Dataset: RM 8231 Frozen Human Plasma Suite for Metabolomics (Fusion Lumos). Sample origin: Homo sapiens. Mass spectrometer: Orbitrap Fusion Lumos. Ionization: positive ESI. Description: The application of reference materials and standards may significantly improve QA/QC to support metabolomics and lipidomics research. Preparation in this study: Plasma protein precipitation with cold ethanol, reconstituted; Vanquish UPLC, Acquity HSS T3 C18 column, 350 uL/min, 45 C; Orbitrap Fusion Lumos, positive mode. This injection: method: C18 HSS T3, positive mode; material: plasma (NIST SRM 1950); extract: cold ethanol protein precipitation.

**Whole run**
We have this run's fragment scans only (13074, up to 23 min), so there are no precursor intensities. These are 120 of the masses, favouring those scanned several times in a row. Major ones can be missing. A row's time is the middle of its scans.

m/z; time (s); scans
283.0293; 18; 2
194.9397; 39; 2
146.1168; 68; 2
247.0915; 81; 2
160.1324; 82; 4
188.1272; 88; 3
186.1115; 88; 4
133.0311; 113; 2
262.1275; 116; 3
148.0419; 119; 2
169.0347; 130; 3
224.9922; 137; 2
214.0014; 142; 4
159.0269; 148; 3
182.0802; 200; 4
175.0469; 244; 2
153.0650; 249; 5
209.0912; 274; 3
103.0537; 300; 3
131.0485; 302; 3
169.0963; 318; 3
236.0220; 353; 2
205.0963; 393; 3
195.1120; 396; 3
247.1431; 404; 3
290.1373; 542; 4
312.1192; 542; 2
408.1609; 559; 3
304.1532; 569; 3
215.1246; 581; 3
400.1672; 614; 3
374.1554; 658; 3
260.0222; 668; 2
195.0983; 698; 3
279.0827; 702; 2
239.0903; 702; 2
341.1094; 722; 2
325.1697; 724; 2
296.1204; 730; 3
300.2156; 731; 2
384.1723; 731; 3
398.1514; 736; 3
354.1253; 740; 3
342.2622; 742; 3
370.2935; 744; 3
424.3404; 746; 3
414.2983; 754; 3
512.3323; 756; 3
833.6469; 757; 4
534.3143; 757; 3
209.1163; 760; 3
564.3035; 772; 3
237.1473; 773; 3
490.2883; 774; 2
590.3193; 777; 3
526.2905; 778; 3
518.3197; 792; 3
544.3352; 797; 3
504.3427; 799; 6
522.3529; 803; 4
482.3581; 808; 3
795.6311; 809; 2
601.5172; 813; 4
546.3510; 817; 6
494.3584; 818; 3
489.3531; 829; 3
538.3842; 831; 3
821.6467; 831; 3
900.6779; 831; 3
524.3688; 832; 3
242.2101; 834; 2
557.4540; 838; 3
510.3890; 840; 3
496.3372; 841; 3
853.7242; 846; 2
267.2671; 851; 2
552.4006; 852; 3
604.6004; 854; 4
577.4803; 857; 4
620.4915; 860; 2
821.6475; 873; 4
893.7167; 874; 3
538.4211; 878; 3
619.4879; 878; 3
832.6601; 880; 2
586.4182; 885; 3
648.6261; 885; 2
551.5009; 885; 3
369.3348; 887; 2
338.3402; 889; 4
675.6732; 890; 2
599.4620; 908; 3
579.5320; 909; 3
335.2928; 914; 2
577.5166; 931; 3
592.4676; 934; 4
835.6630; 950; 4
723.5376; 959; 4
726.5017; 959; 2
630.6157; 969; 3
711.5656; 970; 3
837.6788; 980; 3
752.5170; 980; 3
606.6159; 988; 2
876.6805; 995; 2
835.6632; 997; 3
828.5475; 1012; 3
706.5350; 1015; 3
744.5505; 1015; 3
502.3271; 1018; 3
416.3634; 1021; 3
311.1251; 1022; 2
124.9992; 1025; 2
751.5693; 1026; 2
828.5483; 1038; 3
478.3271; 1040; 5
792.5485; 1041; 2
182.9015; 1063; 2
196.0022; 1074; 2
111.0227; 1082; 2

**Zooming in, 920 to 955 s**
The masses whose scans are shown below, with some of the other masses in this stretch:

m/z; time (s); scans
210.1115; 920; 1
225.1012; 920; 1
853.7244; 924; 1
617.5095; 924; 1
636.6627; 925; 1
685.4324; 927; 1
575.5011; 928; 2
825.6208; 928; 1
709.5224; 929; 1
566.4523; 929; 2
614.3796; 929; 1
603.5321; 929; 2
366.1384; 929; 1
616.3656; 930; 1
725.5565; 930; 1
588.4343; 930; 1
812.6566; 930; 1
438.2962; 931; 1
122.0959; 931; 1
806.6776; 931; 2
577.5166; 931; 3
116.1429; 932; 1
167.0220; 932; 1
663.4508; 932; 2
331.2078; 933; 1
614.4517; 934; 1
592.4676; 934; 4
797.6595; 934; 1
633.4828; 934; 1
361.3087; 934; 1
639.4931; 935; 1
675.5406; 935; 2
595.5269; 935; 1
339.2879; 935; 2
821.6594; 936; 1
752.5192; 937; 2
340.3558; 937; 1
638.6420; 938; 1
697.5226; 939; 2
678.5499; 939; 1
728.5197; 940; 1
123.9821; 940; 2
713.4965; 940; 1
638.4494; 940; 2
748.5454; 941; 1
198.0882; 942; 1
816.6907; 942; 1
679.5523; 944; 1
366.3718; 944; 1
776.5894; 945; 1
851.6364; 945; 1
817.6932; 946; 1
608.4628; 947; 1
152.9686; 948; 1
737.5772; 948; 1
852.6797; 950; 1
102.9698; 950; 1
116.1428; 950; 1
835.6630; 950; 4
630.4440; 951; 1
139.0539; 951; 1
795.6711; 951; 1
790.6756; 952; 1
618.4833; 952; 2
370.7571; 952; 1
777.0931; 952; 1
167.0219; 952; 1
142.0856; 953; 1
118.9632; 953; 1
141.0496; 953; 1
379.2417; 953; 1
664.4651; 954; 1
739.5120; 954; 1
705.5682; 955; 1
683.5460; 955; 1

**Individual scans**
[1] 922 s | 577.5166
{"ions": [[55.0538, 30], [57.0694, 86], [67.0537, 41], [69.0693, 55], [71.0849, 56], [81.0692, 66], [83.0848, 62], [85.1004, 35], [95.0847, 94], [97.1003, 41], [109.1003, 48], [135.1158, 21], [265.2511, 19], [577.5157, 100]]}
Ion formula probably C37H69O4+.
Fragment ions:
m/z 577.5157 C37H69O4+ precursor
m/z 265.2511 C18H33O+
m/z 135.1158 C10H15+
m/z 109.1003 C8H13+
m/z 97.1003 C7H13+
m/z 95.0847 C7H11+
m/z 85.1004 C6H13+
m/z 83.0848 C6H11+
m/z 81.0692 C6H9+
m/z 71.0849 C5H11+
m/z 69.0693 C5H9+
m/z 67.0537 C5H7+
m/z 57.0694 C4H9+
m/z 55.0538 C4H7+

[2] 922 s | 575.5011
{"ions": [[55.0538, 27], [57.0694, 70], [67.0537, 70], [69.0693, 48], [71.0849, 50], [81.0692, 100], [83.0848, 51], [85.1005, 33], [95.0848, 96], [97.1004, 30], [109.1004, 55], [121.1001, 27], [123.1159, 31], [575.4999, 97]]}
C37H67O4+; most likely C37H68O5 as [M+H-H2O]+. No structure assigned. (p = 0.95). Likely class: Glycerolipids.
Fragment ions:
m/z 575.4999 C37H67O4+ precursor
m/z 123.1159 C9H15+
m/z 121.1001 C9H13+
m/z 109.1004 C8H13+
m/z 97.1004 C7H13+
m/z 95.0848 C7H11+
m/z 85.1005 C6H13+
m/z 83.0848 C6H11+
m/z 81.0692 C6H9+
m/z 71.0849 C5H11+
m/z 69.0693 C5H9+
m/z 67.0537 C5H7+
m/z 57.0694 C4H9+
m/z 55.0538 C4H7+

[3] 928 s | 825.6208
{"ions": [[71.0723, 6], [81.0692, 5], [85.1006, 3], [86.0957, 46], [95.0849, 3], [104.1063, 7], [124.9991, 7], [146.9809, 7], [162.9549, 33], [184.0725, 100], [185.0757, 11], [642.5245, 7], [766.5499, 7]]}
Fragments with one fitting formula: 104.1063 C5H14NO+, 86.0957 C5H12N+.

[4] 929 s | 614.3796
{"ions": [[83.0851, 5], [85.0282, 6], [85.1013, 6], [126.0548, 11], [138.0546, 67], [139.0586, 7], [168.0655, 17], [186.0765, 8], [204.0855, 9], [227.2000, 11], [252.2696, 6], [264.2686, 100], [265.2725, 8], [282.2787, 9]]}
Fragments with one fitting formula: 85.0282 C4H5O2+, 83.0851 C6H11+.

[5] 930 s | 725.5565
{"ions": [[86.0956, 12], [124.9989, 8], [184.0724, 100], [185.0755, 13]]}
Probably SM 36:4;O2, C41H77N2O6P, as [M+H]+. (p = 0.90).
Fragment ions:
m/z 184.0724 C5H15NO4P+
m/z 124.9989 C2H6O4P+
m/z 86.0956 C5H12N+

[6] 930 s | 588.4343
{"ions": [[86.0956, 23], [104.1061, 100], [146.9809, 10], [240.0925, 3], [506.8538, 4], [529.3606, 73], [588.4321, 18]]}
Probably LPC O-22:0, C30H64NO6P, as [M+Na]+. (p = 0.81).
Fragment ions:
m/z 588.4321 C30H64NNaO6P+ precursor
m/z 529.3606 C27H55NaO6P+
m/z 146.9809 C2H5NaO4P+
m/z 104.1061 C5H14NO+
m/z 86.0956 C5H12N+

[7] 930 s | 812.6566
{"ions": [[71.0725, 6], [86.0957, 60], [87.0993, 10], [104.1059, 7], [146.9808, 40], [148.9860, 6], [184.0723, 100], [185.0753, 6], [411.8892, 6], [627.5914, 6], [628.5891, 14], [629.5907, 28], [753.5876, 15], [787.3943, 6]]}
Fragments with one fitting formula: 104.1059 C5H14NO+, 86.0957 C5H12N+.

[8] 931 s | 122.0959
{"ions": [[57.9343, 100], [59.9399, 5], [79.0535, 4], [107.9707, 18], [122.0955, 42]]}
Ion formula probably C8H12N+. Much of the strong signal is not assigned to this ion.

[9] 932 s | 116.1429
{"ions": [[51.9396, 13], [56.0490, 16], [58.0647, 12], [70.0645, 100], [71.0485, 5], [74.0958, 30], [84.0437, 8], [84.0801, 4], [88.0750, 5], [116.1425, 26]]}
Ion formula probably C7H18N+. Much of the strong signal is not assigned to this ion.

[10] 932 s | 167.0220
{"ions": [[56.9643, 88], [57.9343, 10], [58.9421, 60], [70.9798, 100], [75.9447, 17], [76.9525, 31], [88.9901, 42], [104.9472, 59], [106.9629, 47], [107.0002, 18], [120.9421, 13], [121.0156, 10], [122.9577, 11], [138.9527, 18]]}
Reads as inorganic or metal-containing ion. (p = 0.80)

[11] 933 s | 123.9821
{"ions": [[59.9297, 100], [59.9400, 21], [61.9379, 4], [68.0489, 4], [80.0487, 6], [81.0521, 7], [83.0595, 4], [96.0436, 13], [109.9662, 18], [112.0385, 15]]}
No confident match or formula.

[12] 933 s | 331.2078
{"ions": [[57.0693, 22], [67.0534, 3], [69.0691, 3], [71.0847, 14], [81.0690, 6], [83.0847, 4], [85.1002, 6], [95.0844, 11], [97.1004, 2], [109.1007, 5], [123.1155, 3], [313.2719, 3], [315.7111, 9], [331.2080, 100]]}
Tentative formulas, best first: C21H31OS+, score 0.61; C15H32NaO6+, score 0.29. If C21H31OS+: fragments: 123.1155 C9H15+, 109.1007 C8H13+, 97.1004 C7H13+, 95.0844 C7H11+, 85.1002 C6H13+, 83.0847 C6H11+, 81.0690 C6H9+, 71.0847 C5H11+, 69.0691 C5H9+, 67.0534 C5H7+, 57.0693 C4H9+.

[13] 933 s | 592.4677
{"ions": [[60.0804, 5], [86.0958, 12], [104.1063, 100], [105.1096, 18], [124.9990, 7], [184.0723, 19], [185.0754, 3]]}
Lipid LPC O-24:1 (C32H66NO6P, [M+H]+); chains and positions are not fixed. (p = 0.95).
Fragment ions:
m/z 184.0723 C5H15NO4P+
m/z 124.9990 C2H6O4P+
m/z 104.1063 C5H14NO+
m/z 86.0958 C5H12N+
m/z 60.0804 C3H10N+

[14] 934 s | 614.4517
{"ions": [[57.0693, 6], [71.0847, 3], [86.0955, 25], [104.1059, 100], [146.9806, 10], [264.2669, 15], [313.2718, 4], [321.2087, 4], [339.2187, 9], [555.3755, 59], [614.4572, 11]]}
Elutes with scan 13, and together they fit one molecule, C32H66NO6P, as [M+H]+ there and [M+Na]+ here. A weak lead: LPC O-24:1, C32H66NO6P, [M+Na]+. (p = 0.61).
Fragment ions:
m/z 555.3755 C29H57NaO6P+
m/z 313.2718 C19H37O3+
m/z 264.2669 C18H34N+
m/z 146.9806 C2H5NaO4P+
m/z 104.1059 C5H14NO+
m/z 86.0955 C5H12N+
m/z 57.0693 C4H9+

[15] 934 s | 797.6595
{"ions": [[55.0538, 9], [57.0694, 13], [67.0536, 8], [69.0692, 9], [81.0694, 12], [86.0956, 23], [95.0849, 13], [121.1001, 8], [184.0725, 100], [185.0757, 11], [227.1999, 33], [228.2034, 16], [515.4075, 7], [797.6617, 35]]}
Fragments with one fitting formula: 121.1001 C9H13+, 95.0849 C7H11+, 86.0956 C5H12N+, 81.0694 C6H9+, 69.0692 C5H9+, 67.0536 C5H7+, 57.0694 C4H9+, 55.0538 C4H7+.

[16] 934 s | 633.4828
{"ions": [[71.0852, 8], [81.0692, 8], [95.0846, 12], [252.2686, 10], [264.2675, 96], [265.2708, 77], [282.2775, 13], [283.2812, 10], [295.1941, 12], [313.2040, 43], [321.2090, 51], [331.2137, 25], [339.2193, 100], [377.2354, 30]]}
Composition C37H70KO5+; not identified further. This ion alone may not settle the call. Much of the strong signal is not assigned to this ion.

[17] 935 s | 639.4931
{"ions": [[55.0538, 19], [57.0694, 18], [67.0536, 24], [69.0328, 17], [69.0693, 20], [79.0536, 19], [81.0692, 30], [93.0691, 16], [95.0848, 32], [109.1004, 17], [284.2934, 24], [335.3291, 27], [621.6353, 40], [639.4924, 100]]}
Ion formula probably C39H68NaO5+. This ion alone may not settle the call. (p = 0.75).
Fragment ions:
m/z 639.4924 C39H68NaO5+ precursor
m/z 335.3291 C23H43O+
m/z 109.1004 C8H13+
m/z 95.0848 C7H11+
m/z 93.0691 C7H9+
m/z 81.0692 C6H9+
m/z 79.0536 C6H7+
m/z 69.0693 C5H9+
m/z 69.0328 C4H5O+
m/z 67.0536 C5H7+
m/z 57.0694 C4H9+
m/z 55.0538 C4H7+

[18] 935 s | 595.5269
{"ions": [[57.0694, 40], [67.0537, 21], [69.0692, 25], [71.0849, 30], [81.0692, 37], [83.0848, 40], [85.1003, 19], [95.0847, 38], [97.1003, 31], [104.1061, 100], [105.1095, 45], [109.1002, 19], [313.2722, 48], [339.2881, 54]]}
Fragments with one fitting formula: 109.1002 C8H13+, 104.1061 C5H14NO+, 97.1003 C7H13+, 95.0847 C7H11+, 85.1003 C6H13+, 83.0848 C6H11+, 81.0692 C6H9+, 71.0849 C5H11+, 69.0692 C5H9+, 67.0537 C5H7+, 57.0694 C4H9+. Often a marker: 104.1061 (choline); isomers are possible.

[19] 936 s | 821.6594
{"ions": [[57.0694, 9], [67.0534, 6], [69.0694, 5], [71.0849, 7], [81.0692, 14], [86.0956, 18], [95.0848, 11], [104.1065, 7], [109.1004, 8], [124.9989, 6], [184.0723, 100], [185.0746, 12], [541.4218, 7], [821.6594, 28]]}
Fragments with one fitting formula: 109.1004 C8H13+, 104.1065 C5H14NO+, 95.0848 C7H11+, 86.0956 C5H12N+, 81.0692 C6H9+, 71.0849 C5H11+, 69.0694 C5H9+, 67.0534 C5H7+, 57.0694 C4H9+.

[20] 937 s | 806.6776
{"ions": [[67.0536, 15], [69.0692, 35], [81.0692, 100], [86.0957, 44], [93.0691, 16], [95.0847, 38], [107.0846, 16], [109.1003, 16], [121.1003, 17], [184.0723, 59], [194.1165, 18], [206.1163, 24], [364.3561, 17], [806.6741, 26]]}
Fragments with one fitting formula: 121.1003 C9H13+, 109.1003 C8H13+, 107.0846 C8H11+, 95.0847 C7H11+, 93.0691 C7H9+, 86.0957 C5H12N+, 81.0692 C6H9+, 69.0692 C5H9+, 67.0536 C5H7+.

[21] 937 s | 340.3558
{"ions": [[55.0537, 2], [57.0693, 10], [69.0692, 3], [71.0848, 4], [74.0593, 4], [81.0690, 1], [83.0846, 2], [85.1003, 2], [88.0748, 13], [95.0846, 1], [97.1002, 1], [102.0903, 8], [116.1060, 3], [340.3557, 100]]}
[M+H]+ of C22H45NO; a weak lead is Docosanamide, CCCCCCCCCCCCCCCCCCCCCC(N)=O or something close to it. (p = 0.64). Likely class: Fatty Acyls.
Fragment ions:
m/z 340.3557 C22H46NO+ precursor
m/z 116.1060 C6H14NO+
m/z 102.0903 C5H12NO+
m/z 97.1002 C7H13+
m/z 95.0846 C7H11+
m/z 88.0748 C4H10NO+
m/z 85.1003 C6H13+
m/z 83.0846 C6H11+
m/z 81.0690 C6H9+
m/z 74.0593 C3H8NO+
m/z 71.0848 C5H11+
m/z 69.0692 C5H9+
m/z 57.0693 C4H9+
m/z 55.0537 C4H7+

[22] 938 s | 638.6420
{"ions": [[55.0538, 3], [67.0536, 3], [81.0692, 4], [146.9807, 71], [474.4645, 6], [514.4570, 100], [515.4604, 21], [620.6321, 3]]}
Composition C41H84NO3+; not identified further. Much of the strong signal is not assigned to this ion.

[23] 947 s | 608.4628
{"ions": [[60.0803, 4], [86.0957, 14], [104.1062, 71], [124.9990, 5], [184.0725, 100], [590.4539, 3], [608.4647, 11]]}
Fragments are those of a lysophosphatidylcholine. Mass fits LPC 24:0, C32H66NO7P, as [M+H]+. Branching and the place of the chain on the backbone are not determined.
Fragment ions:
m/z 608.4647 C32H67NO7P+ precursor
m/z 184.0725 C5H15NO4P+
m/z 124.9990 C2H6O4P+
m/z 104.1062 C5H14NO+
m/z 86.0957 C5H12N+
m/z 60.0803 C3H10N+

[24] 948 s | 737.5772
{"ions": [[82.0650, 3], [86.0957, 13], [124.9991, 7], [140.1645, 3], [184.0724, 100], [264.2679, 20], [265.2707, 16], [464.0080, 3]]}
Fragments with one fitting formula: 86.0957 C5H12N+. Tentative formulas, best first: C39H82N2O8P+, score 0.47.

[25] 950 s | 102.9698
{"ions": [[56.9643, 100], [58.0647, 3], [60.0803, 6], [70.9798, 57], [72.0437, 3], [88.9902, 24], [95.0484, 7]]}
Probably not a sample metabolite as such: calcium adduct ion, CaCH3O3+. (p = 0.91)

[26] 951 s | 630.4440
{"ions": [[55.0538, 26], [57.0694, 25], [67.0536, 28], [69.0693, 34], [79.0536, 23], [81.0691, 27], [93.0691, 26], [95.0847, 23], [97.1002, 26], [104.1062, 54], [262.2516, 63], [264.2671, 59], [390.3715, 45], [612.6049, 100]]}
Elutes with scan 23, and together they fit one molecule, C32H66NO7P, as [M+H]+ there and [M+Na]+ here. That would make the ion C32H66NNaO7P+.
Fragment ions:
m/z 264.2671 C18H34N+
m/z 262.2516 C18H32N+
m/z 104.1062 C5H14NO+
m/z 97.1002 C7H13+
m/z 95.0847 C7H11+
m/z 93.0691 C7H9+
m/z 81.0691 C6H9+
m/z 79.0536 C6H7+
m/z 69.0693 C5H9+
m/z 67.0536 C5H7+
m/z 57.0694 C4H9+
m/z 55.0538 C4H7+

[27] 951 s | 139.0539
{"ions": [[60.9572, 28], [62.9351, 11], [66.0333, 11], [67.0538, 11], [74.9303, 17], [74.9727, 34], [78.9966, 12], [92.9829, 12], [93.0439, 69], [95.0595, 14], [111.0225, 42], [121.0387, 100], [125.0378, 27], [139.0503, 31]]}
Precursor loses C2H4 to 111.0225.

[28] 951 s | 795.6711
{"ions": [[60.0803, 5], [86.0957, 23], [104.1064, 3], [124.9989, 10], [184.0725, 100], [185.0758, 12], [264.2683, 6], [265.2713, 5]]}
A weak lead: SM 42:2;O2, C47H93N2O6P, [M+H-H2O]+. This ion alone may not settle the call. (p = 0.56).
Fragment ions:
m/z 184.0725 C5H15NO4P+
m/z 124.9989 C2H6O4P+
m/z 86.0957 C5H12N+
m/z 60.0803 C3H10N+

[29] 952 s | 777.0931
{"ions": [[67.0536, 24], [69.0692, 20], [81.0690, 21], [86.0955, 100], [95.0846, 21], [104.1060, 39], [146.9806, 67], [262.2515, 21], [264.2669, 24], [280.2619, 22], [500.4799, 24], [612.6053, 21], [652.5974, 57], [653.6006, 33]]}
Fragments with one fitting formula: 104.1060 C5H14NO+, 95.0846 C7H11+, 86.0955 C5H12N+, 81.0690 C6H9+, 69.0692 C5H9+, 67.0536 C5H7+. Often a marker: 104.1060 (choline); isomers are possible.

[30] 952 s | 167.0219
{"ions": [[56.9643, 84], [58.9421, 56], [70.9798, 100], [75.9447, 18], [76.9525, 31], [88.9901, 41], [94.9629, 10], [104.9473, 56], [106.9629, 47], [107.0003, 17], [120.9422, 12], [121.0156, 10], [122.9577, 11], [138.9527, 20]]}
Reads as inorganic or metal-containing ion. (p = 0.80)

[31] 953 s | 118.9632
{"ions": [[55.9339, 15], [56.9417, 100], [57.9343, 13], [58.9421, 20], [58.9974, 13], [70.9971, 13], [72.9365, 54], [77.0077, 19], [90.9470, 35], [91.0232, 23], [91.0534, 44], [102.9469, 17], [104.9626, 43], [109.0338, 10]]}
Reads as inorganic or metal-containing ion. (p = 0.80)

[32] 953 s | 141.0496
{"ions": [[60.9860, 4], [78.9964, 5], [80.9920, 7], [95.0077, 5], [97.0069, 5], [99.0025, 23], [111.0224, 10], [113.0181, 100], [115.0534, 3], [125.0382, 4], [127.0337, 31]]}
Precursor loses C2H4 to 113.0181, C3H6 to 99.0025.

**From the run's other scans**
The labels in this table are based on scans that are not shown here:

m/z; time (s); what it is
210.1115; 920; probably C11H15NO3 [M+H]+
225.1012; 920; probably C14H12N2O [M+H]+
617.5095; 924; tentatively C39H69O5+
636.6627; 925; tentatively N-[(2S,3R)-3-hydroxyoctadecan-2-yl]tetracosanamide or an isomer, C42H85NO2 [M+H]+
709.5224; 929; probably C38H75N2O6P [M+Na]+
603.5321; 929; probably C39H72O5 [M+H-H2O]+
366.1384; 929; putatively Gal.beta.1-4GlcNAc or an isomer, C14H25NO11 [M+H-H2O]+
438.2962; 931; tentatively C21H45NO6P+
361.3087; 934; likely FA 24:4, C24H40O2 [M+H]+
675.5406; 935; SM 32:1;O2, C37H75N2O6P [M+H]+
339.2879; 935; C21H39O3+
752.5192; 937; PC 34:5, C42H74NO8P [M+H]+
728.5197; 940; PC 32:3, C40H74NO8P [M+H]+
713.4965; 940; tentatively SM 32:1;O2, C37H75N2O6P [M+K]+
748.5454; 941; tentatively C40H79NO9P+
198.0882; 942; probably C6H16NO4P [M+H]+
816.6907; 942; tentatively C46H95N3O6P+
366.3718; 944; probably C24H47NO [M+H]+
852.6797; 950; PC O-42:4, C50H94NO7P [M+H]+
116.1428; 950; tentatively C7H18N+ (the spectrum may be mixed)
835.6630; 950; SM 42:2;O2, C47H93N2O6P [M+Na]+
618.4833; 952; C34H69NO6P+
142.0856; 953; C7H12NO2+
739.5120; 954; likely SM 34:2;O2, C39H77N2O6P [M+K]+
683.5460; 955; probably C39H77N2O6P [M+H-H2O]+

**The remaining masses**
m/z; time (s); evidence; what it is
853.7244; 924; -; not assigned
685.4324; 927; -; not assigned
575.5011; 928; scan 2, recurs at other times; probably C37H68O5 [M+H-H2O]+ (perhaps background, or a peak's tail)
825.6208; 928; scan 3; not assigned
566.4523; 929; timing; probably [M+H]+ of the molecule that gives 588.4343 (likely LPC O-22:0)
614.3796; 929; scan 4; not assigned
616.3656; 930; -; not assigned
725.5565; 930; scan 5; likely SM 36:4;O2, C41H77N2O6P [M+H]+
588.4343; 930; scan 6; likely LPC O-22:0, C30H64NO6P [M+Na]+
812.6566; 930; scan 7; not assigned
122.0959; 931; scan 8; tentatively C8H12N+ (the spectrum may be mixed)
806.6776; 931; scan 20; not assigned
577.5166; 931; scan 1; tentatively C37H69O4+
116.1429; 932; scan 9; tentatively C7H18N+ (the spectrum may be mixed)
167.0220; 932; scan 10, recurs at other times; probably an inorganic or metal-containing ion (perhaps background, or a peak's tail)
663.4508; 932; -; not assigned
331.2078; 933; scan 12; not assigned
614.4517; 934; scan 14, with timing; probably [M+Na]+ of the molecule that gives 592.4676 (LPC O-24:1)
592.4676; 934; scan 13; LPC O-24:1, C32H66NO6P [M+H]+
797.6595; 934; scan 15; not assigned
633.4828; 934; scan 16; probably C37H70KO5+ (the spectrum may be mixed)
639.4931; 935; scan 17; tentatively C39H68NaO5+
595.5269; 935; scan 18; not assigned
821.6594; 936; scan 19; not assigned
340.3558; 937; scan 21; tentatively Docosanamide or an isomer, C22H45NO [M+H]+, usually a lab contaminant
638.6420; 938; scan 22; probably C41H84NO3+ (the spectrum may be mixed)
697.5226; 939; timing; probably [M+Na]+ of the molecule that gives 675.5406 (SM 32:1;O2)
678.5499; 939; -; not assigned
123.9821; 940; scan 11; not assigned
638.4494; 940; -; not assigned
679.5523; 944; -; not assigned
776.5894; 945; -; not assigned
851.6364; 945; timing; probably [M+K]+ of the molecule that gives 835.6630 (SM 42:2;O2)
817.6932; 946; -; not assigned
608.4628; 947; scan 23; LPC 24:0, C32H66NO7P [M+H]+
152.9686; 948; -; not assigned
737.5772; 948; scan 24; not assigned
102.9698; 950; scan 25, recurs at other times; probably a calcium adduct ion (perhaps background, or a peak's tail)
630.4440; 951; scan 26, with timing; probably [M+Na]+ of the molecule that gives 608.4628 (LPC 24:0)
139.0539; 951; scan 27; not assigned
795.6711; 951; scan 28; tentatively SM 42:2;O2, C47H93N2O6P [M+H-H2O]+
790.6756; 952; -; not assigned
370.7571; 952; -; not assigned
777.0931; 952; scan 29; not assigned
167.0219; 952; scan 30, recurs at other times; probably an inorganic or metal-containing ion (perhaps background, or a peak's tail)
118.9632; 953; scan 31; probably an inorganic or metal-containing ion
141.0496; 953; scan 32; not assigned
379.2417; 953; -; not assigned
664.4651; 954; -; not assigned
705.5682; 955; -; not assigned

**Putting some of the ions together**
- At 930 s, 2 masses probably come from one molecule, likely LPC O-22:0 (C30H64NO6P): 588.4343 [M+Na]+ and 566.4523 [M+H]+.
- At 934 s, 2 masses probably come from one molecule, LPC O-24:1 (C32H66NO6P): 592.4676 [M+H]+ and 614.4517 [M+Na]+.
- At 935 s, 2 masses probably come from one molecule, SM 32:1;O2 (C37H75N2O6P): 675.5406 [M+H]+ and 697.5226 [M+Na]+.
- At 947 s, 2 masses probably come from one molecule, LPC 24:0 (C32H66NO7P): 608.4628 [M+H]+ and 630.4440 [M+Na]+.
- At 950 s, 2 masses probably come from one molecule, SM 42:2;O2 (C47H93N2O6P): 835.6630 [M+Na]+ and 851.6364 [M+K]+.